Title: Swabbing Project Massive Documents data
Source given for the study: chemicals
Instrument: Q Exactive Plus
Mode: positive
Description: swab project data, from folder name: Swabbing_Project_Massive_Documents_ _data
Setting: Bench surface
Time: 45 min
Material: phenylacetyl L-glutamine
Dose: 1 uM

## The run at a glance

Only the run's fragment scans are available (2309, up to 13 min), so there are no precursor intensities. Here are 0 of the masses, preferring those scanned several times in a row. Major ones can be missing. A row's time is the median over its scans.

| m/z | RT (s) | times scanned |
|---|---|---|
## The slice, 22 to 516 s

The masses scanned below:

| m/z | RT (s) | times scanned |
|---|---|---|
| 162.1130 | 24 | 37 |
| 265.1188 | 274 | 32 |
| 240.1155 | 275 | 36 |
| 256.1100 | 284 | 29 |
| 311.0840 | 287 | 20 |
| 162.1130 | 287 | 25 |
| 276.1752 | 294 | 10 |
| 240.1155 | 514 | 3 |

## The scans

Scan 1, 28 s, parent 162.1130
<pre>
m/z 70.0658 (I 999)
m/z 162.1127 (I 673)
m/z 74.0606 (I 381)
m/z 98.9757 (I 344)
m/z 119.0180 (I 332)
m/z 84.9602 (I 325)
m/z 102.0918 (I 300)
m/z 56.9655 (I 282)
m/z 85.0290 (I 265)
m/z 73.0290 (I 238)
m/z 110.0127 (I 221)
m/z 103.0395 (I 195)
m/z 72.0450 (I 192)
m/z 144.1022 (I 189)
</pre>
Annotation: The ion is C7H16NO3+. Estimated probability 0.95.
Peak formulas, by exact mass: 70.0658 C4H8N+ (C3H8O3 lost) | 72.0450 C3H6NO+ (C4H10O2 lost) | 73.0290 C3H5O2+ (C4H11NO lost) | 74.0606 C3H8NO+ (C4H8O2 lost) | 85.0290 C4H5O2+ | 102.0918 C5H12NO+ (C2H4O2 lost) | 103.0395 C4H7O3+ (C3H9N lost) | 144.1022 C7H14NO2+ (H2O lost) | 162.1127 C7H16NO3+ (precursor)

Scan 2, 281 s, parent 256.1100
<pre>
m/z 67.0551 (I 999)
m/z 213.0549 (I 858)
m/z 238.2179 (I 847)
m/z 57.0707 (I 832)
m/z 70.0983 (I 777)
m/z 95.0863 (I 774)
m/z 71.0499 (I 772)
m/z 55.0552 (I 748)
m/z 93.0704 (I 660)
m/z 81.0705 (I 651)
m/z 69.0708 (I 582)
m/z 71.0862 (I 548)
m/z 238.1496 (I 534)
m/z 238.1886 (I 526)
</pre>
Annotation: Likely formula C13H18ClNO2 ([M+H]+, ion C13H19ClNO2+). This scan alone may not settle the call. Estimated probability 0.74.
Peak formulas, by exact mass: 55.0552 C4H7+ | 57.0707 C4H9+ (C9H10ClNO2 lost) | 67.0551 C5H7+ (C8H12ClNO2 lost) | 69.0708 C5H9+ (C8H10ClNO2 lost) | 71.0499 C4H7O+ (C9H12ClNO lost) | 71.0862 C5H11+ (C8H8ClNO2 lost) | 81.0705 C6H9+ (C7H10ClNO2 lost) | 93.0704 C7H9+ (C6H10ClNO2 lost) | 95.0863 C7H11+ (C6H8ClNO2 lost) | 213.0549 C10H12ClNO2+•

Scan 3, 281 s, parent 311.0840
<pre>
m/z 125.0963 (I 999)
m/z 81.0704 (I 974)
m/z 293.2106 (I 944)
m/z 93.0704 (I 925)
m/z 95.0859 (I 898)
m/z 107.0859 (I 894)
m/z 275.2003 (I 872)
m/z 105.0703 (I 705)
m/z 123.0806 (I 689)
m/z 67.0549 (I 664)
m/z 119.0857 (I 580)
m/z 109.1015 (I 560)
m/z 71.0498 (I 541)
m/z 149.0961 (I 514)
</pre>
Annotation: Tentatively Sulfadimethoxine, COc1cc(NS(=O)(=O)c2ccc(N)cc2)nc(OC)n1 or a related isomer (C12H14N4O4S, [M+H]+). This scan alone may not settle the call. Estimated probability 0.52.
Possible structures for C12H14N4O4S [M+H]+ (probability): Sulfadimethoxine, COc1cc(NS(=O)(=O)c2ccc(N)cc2)nc(OC)n1 0.20 | Sulfadoxine, COc1ncnc(NS(=O)(=O)c2ccc(N)cc2)c1OC 0.06 | none of these 0.74
Peak formulas, by exact mass: 67.0549 C5H7+ | 71.0498 C4H7O+ | 81.0704 C6H9+ | 93.0704 C7H9+ | 95.0859 C7H11+ | 105.0703 C8H9+ | 107.0859 C8H11+ | 109.1015 C8H13+ | 119.0857 C9H11+ (C3H4N4O4S lost) | 123.0806 C8H11O+ (C4H4N4O3S lost) | 125.0963 C8H13O+ (C4H2N4O3S lost) | 149.0961 C10H13O+ (C2H2N4O3S lost)

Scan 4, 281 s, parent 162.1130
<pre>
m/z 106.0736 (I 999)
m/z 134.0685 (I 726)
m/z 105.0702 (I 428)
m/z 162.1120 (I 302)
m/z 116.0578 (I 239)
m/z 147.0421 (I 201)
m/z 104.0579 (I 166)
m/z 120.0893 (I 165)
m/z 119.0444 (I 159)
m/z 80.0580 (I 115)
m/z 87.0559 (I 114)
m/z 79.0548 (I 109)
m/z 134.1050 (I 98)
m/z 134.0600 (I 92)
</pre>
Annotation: The ion is C7H16NO3+. This scan alone may not settle the call. Some main peaks are unassigned, so the spectrum may be mixed.

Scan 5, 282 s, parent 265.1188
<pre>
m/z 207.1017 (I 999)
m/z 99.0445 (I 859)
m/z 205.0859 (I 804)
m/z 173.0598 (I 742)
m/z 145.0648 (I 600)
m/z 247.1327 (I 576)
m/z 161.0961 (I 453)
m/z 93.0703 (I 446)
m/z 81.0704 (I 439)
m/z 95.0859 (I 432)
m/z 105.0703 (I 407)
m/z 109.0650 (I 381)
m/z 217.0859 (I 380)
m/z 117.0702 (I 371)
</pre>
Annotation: Best ion formula, uncertain: C13H17N2O4+. Estimated probability 0.60.
Peak formulas, by exact mass: 81.0704 C6H9+ (C7H8N2O4 lost) | 93.0703 C7H9+ (C6H8N2O4 lost) | 95.0859 C7H11+ (C6H6N2O4 lost) | 99.0445 C5H7O2+ (C8H10N2O2 lost) | 105.0703 C8H9+ (C5H8N2O4 lost) | 109.0650 C7H9O+ (C6H8N2O3 lost) | 117.0702 C9H9+ (C4H8N2O4 lost) | 145.0648 C10H9O+ (C3H8N2O3 lost) | 161.0961 C11H13O+ (C2H4N2O3 lost) | 173.0598 C11H9O2+ (C2H8N2O2 lost) | 205.0859 C12H13O3+ (CH4N2O lost) | 207.1017 C12H15O3+ (CH2N2O lost)

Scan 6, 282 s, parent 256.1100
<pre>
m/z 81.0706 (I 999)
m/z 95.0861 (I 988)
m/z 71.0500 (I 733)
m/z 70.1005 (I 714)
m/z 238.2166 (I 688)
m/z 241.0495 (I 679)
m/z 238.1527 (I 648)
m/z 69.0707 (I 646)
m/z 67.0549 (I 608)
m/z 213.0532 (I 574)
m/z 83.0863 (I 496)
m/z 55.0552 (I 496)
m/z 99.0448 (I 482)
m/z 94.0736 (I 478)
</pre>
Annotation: Likely formula C13H18ClNO2 ([M+H]+, ion C13H19ClNO2+). This scan alone may not settle the call. Estimated probability 0.74.
Peak formulas, by exact mass: 55.0552 C4H7+ | 67.0549 C5H7+ (C8H12ClNO2 lost) | 69.0707 C5H9+ (C8H10ClNO2 lost) | 71.0500 C4H7O+ (C9H12ClNO lost) | 81.0706 C6H9+ (C7H10ClNO2 lost) | 83.0863 C6H11+ (C7H8ClNO2 lost) | 95.0861 C7H11+ (C6H8ClNO2 lost) | 99.0448 C5H7O2+ (C8H12ClN lost)

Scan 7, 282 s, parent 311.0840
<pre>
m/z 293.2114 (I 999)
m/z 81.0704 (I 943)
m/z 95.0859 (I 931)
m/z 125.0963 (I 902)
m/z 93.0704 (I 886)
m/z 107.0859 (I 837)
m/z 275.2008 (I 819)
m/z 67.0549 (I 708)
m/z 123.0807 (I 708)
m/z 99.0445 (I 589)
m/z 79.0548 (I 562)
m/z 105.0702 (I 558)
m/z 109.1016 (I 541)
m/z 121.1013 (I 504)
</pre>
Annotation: Best ion formula, uncertain: C12H15N4O4S+. This scan alone may not settle the call. Estimated probability 0.66.
Peak formulas, by exact mass: 67.0549 C5H7+ | 79.0548 C6H7+ | 81.0704 C6H9+ | 93.0704 C7H9+ | 95.0859 C7H11+ | 99.0445 C5H7O2+ | 105.0702 C8H9+ | 107.0859 C8H11+ | 109.1016 C8H13+ | 121.1013 C9H13+ (C3H2N4O4S lost) | 123.0807 C8H11O+ (C4H4N4O3S lost) | 125.0963 C8H13O+ (C4H2N4O3S lost)

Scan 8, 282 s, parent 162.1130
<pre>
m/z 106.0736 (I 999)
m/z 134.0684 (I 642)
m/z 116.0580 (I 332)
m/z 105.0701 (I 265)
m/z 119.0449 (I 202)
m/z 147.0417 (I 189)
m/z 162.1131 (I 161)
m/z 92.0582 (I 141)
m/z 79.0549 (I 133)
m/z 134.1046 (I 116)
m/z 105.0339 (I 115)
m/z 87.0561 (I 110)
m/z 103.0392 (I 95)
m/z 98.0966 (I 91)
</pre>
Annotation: The ion is C7H16NO3+. This scan alone may not settle the call. Some main peaks are unassigned, so the spectrum may be mixed.

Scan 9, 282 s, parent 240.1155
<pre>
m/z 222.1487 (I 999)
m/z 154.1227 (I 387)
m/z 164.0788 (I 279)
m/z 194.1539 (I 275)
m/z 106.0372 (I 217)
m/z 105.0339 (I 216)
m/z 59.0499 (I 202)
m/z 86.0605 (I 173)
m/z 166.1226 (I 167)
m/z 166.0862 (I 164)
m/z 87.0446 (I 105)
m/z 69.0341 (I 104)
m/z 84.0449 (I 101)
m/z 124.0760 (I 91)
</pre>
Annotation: Fragments with one fitting formula: 86.0605 C4H8NO+, 84.0449 C4H6NO+, 69.0341 C4H5O+, 59.0499 C3H7O+.

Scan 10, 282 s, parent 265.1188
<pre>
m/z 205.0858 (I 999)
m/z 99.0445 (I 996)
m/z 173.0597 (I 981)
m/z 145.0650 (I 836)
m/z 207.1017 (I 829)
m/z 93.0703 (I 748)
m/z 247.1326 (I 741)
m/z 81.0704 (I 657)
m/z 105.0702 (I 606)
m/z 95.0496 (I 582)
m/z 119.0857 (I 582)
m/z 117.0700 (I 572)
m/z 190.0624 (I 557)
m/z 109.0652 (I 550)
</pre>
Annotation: Best ion formula, uncertain: C13H17N2O4+. Estimated probability 0.60.
Peak formulas, by exact mass: 81.0704 C6H9+ (C7H8N2O4 lost) | 93.0703 C7H9+ (C6H8N2O4 lost) | 95.0496 C6H7O+ (C7H10N2O3 lost) | 99.0445 C5H7O2+ (C8H10N2O2 lost) | 105.0702 C8H9+ (C5H8N2O4 lost) | 109.0652 C7H9O+ (C6H8N2O3 lost) | 117.0700 C9H9+ (C4H8N2O4 lost) | 119.0857 C9H11+ (C4H6N2O4 lost) | 145.0650 C10H9O+ (C3H8N2O3 lost) | 173.0597 C11H9O2+ (C2H8N2O2 lost) | 190.0624 C11H10O3+• | 205.0858 C12H13O3+ (CH4N2O lost) | 207.1017 C12H15O3+ (CH2N2O lost)

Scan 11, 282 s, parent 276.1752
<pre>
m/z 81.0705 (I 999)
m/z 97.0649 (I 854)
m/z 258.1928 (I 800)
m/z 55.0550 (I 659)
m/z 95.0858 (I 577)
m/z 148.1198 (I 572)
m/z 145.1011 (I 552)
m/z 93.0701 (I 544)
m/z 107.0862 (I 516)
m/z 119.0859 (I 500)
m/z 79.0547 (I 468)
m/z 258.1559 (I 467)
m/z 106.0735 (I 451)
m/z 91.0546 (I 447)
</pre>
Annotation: The ion is C20H22N+. This scan alone may not settle the call.

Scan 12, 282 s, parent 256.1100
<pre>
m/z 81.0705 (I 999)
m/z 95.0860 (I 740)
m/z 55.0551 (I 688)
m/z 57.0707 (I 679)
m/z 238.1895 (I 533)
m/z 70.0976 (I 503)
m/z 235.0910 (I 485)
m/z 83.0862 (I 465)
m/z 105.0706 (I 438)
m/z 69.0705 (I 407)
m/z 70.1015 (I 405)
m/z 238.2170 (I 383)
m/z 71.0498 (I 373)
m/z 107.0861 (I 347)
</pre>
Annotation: Likely formula C13H18ClNO2 ([M+H]+, ion C13H19ClNO2+). This scan alone may not settle the call. Estimated probability 0.74.
Peak formulas, by exact mass: 55.0551 C4H7+ | 57.0707 C4H9+ (C9H10ClNO2 lost) | 69.0705 C5H9+ (C8H10ClNO2 lost) | 71.0498 C4H7O+ (C9H12ClNO lost) | 81.0705 C6H9+ (C7H10ClNO2 lost) | 83.0862 C6H11+ (C7H8ClNO2 lost) | 95.0860 C7H11+ (C6H8ClNO2 lost) | 105.0706 C8H9+ (C5H10ClNO2 lost) | 107.0861 C8H11+ (C5H8ClNO2 lost)

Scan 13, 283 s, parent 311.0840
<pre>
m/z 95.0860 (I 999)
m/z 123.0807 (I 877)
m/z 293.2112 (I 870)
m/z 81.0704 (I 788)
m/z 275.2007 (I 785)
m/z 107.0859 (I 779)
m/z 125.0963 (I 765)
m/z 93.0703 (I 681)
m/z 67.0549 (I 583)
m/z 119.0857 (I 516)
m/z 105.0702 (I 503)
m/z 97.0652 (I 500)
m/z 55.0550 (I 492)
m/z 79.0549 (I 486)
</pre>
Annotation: Tentatively Sulfadimethoxine, COc1cc(NS(=O)(=O)c2ccc(N)cc2)nc(OC)n1 or a related isomer (C12H14N4O4S, [M+H]+). This scan alone may not settle the call. Estimated probability 0.51.
Possible structures for C12H14N4O4S [M+H]+ (probability): Sulfadimethoxine, COc1cc(NS(=O)(=O)c2ccc(N)cc2)nc(OC)n1 0.20 | Sulfadoxine, COc1ncnc(NS(=O)(=O)c2ccc(N)cc2)c1OC 0.06 | none of these 0.74
Peak formulas, by exact mass: 55.0550 C4H7+ | 67.0549 C5H7+ | 79.0549 C6H7+ | 81.0704 C6H9+ | 93.0703 C7H9+ | 95.0860 C7H11+ | 97.0652 C6H9O+ | 105.0702 C8H9+ | 107.0859 C8H11+ | 119.0857 C9H11+ (C3H4N4O4S lost) | 123.0807 C8H11O+ (C4H4N4O3S lost) | 125.0963 C8H13O+ (C4H2N4O3S lost)

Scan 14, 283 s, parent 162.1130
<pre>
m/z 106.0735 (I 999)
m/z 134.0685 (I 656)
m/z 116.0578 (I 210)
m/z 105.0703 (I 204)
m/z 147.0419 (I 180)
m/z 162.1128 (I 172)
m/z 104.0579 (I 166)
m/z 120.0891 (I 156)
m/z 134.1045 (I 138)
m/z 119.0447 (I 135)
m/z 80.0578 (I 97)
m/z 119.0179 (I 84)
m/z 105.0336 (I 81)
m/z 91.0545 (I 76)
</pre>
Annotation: The ion is C7H16NO3+. This scan alone may not settle the call. Some main peaks are unassigned, so the spectrum may be mixed.

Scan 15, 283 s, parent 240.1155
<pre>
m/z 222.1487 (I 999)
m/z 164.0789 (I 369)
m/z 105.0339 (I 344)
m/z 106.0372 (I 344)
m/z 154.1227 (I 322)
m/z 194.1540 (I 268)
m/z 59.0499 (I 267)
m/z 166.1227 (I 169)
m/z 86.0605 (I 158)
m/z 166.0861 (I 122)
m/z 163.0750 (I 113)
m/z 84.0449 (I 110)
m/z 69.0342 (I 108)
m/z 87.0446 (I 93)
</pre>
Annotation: Fragments with one fitting formula: 86.0605 C4H8NO+, 84.0449 C4H6NO+, 69.0342 C4H5O+, 59.0499 C3H7O+.

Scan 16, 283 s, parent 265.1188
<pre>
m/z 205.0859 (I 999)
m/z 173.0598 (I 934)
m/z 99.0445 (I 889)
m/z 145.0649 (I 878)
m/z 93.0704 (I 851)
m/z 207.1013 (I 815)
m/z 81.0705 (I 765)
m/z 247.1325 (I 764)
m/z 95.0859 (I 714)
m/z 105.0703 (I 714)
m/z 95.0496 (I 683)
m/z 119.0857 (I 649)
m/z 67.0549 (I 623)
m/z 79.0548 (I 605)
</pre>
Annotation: Best ion formula, uncertain: C13H17N2O4+. Estimated probability 0.60.
Peak formulas, by exact mass: 67.0549 C5H7+ (C8H10N2O4 lost) | 79.0548 C6H7+ (C7H10N2O4 lost) | 81.0705 C6H9+ (C7H8N2O4 lost) | 93.0704 C7H9+ (C6H8N2O4 lost) | 95.0496 C6H7O+ (C7H10N2O3 lost) | 95.0859 C7H11+ (C6H6N2O4 lost) | 99.0445 C5H7O2+ (C8H10N2O2 lost) | 105.0703 C8H9+ (C5H8N2O4 lost) | 119.0857 C9H11+ (C4H6N2O4 lost) | 145.0649 C10H9O+ (C3H8N2O3 lost) | 173.0598 C11H9O2+ (C2H8N2O2 lost) | 205.0859 C12H13O3+ (CH4N2O lost) | 207.1013 C12H15O3+ (CH2N2O lost)

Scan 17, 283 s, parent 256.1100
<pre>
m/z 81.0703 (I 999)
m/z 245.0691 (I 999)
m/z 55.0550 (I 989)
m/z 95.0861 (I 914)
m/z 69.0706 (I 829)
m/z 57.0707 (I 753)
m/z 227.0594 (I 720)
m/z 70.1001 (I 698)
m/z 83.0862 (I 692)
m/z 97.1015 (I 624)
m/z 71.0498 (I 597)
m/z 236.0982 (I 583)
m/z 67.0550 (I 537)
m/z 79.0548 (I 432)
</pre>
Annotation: Likely formula C13H18ClNO2 ([M+H]+, ion C13H19ClNO2+). This scan alone may not settle the call. Estimated probability 0.74.
Peak formulas, by exact mass: 55.0550 C4H7+ | 57.0707 C4H9+ (C9H10ClNO2 lost) | 67.0550 C5H7+ (C8H12ClNO2 lost) | 69.0706 C5H9+ (C8H10ClNO2 lost) | 71.0498 C4H7O+ (C9H12ClNO lost) | 79.0548 C6H7+ (C7H12ClNO2 lost) | 81.0703 C6H9+ (C7H10ClNO2 lost) | 83.0862 C6H11+ (C7H8ClNO2 lost) | 95.0861 C7H11+ (C6H8ClNO2 lost) | 97.1015 C7H13+ (C6H6ClNO2 lost)

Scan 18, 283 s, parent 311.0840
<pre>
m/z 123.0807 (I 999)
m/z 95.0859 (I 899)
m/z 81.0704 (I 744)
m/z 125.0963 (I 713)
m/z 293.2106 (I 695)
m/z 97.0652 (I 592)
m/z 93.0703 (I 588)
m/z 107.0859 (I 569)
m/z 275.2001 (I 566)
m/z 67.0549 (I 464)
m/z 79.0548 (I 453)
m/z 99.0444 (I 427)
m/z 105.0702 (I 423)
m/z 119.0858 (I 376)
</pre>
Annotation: Tentatively Sulfadimethoxine, COc1cc(NS(=O)(=O)c2ccc(N)cc2)nc(OC)n1 or a related isomer (C12H14N4O4S, [M+H]+). This scan alone may not settle the call. Estimated probability 0.61.
Possible structures for C12H14N4O4S [M+H]+ (probability): Sulfadimethoxine, COc1cc(NS(=O)(=O)c2ccc(N)cc2)nc(OC)n1 0.24 | Sulfadoxine, COc1ncnc(NS(=O)(=O)c2ccc(N)cc2)c1OC 0.07 | sulphamoprine, COc1cc(OC)nc(NS(=O)(=O)c2ccc(N)cc2)n1 0.03 | none of these 0.66
Peak formulas, by exact mass: 67.0549 C5H7+ | 79.0548 C6H7+ | 81.0704 C6H9+ | 93.0703 C7H9+ | 95.0859 C7H11+ | 97.0652 C6H9O+ | 99.0444 C5H7O2+ | 105.0702 C8H9+ | 107.0859 C8H11+ | 119.0858 C9H11+ (C3H4N4O4S lost) | 123.0807 C8H11O+ (C4H4N4O3S lost) | 125.0963 C8H13O+ (C4H2N4O3S lost)

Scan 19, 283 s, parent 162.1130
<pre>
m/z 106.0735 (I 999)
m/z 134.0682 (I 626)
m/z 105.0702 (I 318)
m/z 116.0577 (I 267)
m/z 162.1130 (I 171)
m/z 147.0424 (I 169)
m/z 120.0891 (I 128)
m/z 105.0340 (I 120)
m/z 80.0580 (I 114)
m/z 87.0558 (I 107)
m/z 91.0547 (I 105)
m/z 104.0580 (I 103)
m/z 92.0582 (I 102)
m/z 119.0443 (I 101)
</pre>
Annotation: The ion is C7H16NO3+. This scan alone may not settle the call. Some main peaks are unassigned, so the spectrum may be mixed.

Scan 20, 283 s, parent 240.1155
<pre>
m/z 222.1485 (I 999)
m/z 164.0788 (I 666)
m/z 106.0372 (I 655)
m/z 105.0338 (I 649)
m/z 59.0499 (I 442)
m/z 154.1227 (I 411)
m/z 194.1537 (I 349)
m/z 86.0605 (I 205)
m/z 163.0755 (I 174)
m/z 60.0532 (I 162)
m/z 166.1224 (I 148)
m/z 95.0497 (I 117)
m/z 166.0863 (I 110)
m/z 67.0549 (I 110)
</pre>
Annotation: Fragments with one fitting formula: 95.0497 C6H7O+, 86.0605 C4H8NO+, 67.0549 C5H7+, 59.0499 C3H7O+.

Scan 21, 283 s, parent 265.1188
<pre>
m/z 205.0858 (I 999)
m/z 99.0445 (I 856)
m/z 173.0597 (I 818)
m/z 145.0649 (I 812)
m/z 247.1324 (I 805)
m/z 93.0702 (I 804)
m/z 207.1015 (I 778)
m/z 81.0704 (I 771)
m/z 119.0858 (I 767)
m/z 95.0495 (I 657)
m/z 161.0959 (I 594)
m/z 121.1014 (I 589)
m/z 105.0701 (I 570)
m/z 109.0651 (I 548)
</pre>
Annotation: Best ion formula, uncertain: C13H17N2O4+. Estimated probability 0.60.
Peak formulas, by exact mass: 81.0704 C6H9+ (C7H8N2O4 lost) | 93.0702 C7H9+ (C6H8N2O4 lost) | 95.0495 C6H7O+ (C7H10N2O3 lost) | 99.0445 C5H7O2+ (C8H10N2O2 lost) | 105.0701 C8H9+ (C5H8N2O4 lost) | 109.0651 C7H9O+ (C6H8N2O3 lost) | 119.0858 C9H11+ (C4H6N2O4 lost) | 121.1014 C9H13+ (C4H4N2O4 lost) | 145.0649 C10H9O+ (C3H8N2O3 lost) | 161.0959 C11H13O+ (C2H4N2O3 lost) | 173.0597 C11H9O2+ (C2H8N2O2 lost) | 205.0858 C12H13O3+ (CH4N2O lost) | 207.1015 C12H15O3+ (CH2N2O lost)

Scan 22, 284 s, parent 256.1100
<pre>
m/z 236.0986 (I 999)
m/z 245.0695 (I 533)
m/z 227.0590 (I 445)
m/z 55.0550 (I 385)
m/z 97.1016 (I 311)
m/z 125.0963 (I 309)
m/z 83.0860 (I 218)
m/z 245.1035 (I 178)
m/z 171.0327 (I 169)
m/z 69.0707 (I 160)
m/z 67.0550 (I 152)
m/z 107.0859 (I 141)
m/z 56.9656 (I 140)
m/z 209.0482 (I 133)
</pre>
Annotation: Best ion formula, uncertain: C13H19ClNO2+. This scan alone may not settle the call. Some main peaks are unassigned, so the spectrum may be mixed.

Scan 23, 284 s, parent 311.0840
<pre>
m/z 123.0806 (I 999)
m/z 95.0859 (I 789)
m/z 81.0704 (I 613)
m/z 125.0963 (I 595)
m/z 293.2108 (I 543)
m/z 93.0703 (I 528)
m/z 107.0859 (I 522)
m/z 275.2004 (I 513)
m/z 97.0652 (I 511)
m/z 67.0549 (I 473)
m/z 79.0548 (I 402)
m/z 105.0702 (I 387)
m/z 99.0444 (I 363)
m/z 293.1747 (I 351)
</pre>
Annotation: Tentatively Sulfadimethoxine, COc1cc(NS(=O)(=O)c2ccc(N)cc2)nc(OC)n1 or a related isomer (C12H14N4O4S, [M+H]+). This scan alone may not settle the call. Estimated probability 0.55.
Possible structures for C12H14N4O4S [M+H]+ (probability): Sulfadimethoxine, COc1cc(NS(=O)(=O)c2ccc(N)cc2)nc(OC)n1 0.20 | Sulfadoxine, COc1ncnc(NS(=O)(=O)c2ccc(N)cc2)c1OC 0.06 | none of these 0.74
Peak formulas, by exact mass: 67.0549 C5H7+ | 79.0548 C6H7+ | 81.0704 C6H9+ | 93.0703 C7H9+ | 95.0859 C7H11+ | 97.0652 C6H9O+ | 99.0444 C5H7O2+ | 105.0702 C8H9+ | 107.0859 C8H11+ | 123.0806 C8H11O+ (C4H4N4O3S lost) | 125.0963 C8H13O+ (C4H2N4O3S lost)

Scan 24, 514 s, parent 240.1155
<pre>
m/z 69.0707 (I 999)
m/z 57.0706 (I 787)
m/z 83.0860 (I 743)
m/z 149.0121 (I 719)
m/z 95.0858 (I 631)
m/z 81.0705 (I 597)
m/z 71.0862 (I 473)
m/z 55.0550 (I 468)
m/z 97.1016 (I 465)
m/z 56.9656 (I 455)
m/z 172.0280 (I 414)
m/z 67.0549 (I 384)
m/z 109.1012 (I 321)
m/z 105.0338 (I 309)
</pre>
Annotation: Best ion formula, uncertain: C13H19ClNO+. This scan alone may not settle the call. Estimated probability 0.74.
Peak formulas, by exact mass: 55.0550 C4H7+ (C9H12ClNO lost) | 57.0706 C4H9+ (C9H10ClNO lost) | 67.0549 C5H7+ (C8H12ClNO lost) | 69.0707 C5H9+ (C8H10ClNO lost) | 71.0862 C5H11+ (C8H8ClNO lost) | 81.0705 C6H9+ (C7H10ClNO lost) | 83.0860 C6H11+ (C7H8ClNO lost) | 95.0858 C7H11+ (C6H8ClNO lost) | 97.1016 C7H13+ (C6H6ClNO lost) | 105.0338 C7H5O+ (C6H14ClN lost) | 109.1012 C8H13+ (C5H6ClNO lost)

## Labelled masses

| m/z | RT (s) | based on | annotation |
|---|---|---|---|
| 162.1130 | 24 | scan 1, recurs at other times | C7H16NO3+ (perhaps background, or a peak's tail) |
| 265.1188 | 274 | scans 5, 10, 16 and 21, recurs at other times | tentatively C13H17N2O4+ (perhaps background, or a peak's tail) |
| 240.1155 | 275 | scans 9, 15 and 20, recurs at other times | not assigned (perhaps background, or a peak's tail) |
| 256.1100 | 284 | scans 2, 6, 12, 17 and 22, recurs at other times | probably C13H18ClNO2 [M+H]+ (perhaps background, or a peak's tail) |
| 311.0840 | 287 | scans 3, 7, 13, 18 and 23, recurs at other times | tentatively Sulfadimethoxine or an isomer, C12H14N4O4S [M+H]+, often an added standard (perhaps background, or a peak's tail) |
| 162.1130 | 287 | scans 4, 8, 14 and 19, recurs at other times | probably C7H16NO3+ (the spectrum may be mixed) (perhaps background, or a peak's tail) |
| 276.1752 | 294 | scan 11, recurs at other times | probably C20H22N+ (perhaps background, or a peak's tail) |
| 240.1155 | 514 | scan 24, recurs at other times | tentatively C13H19ClNO+ (perhaps background, or a peak's tail) |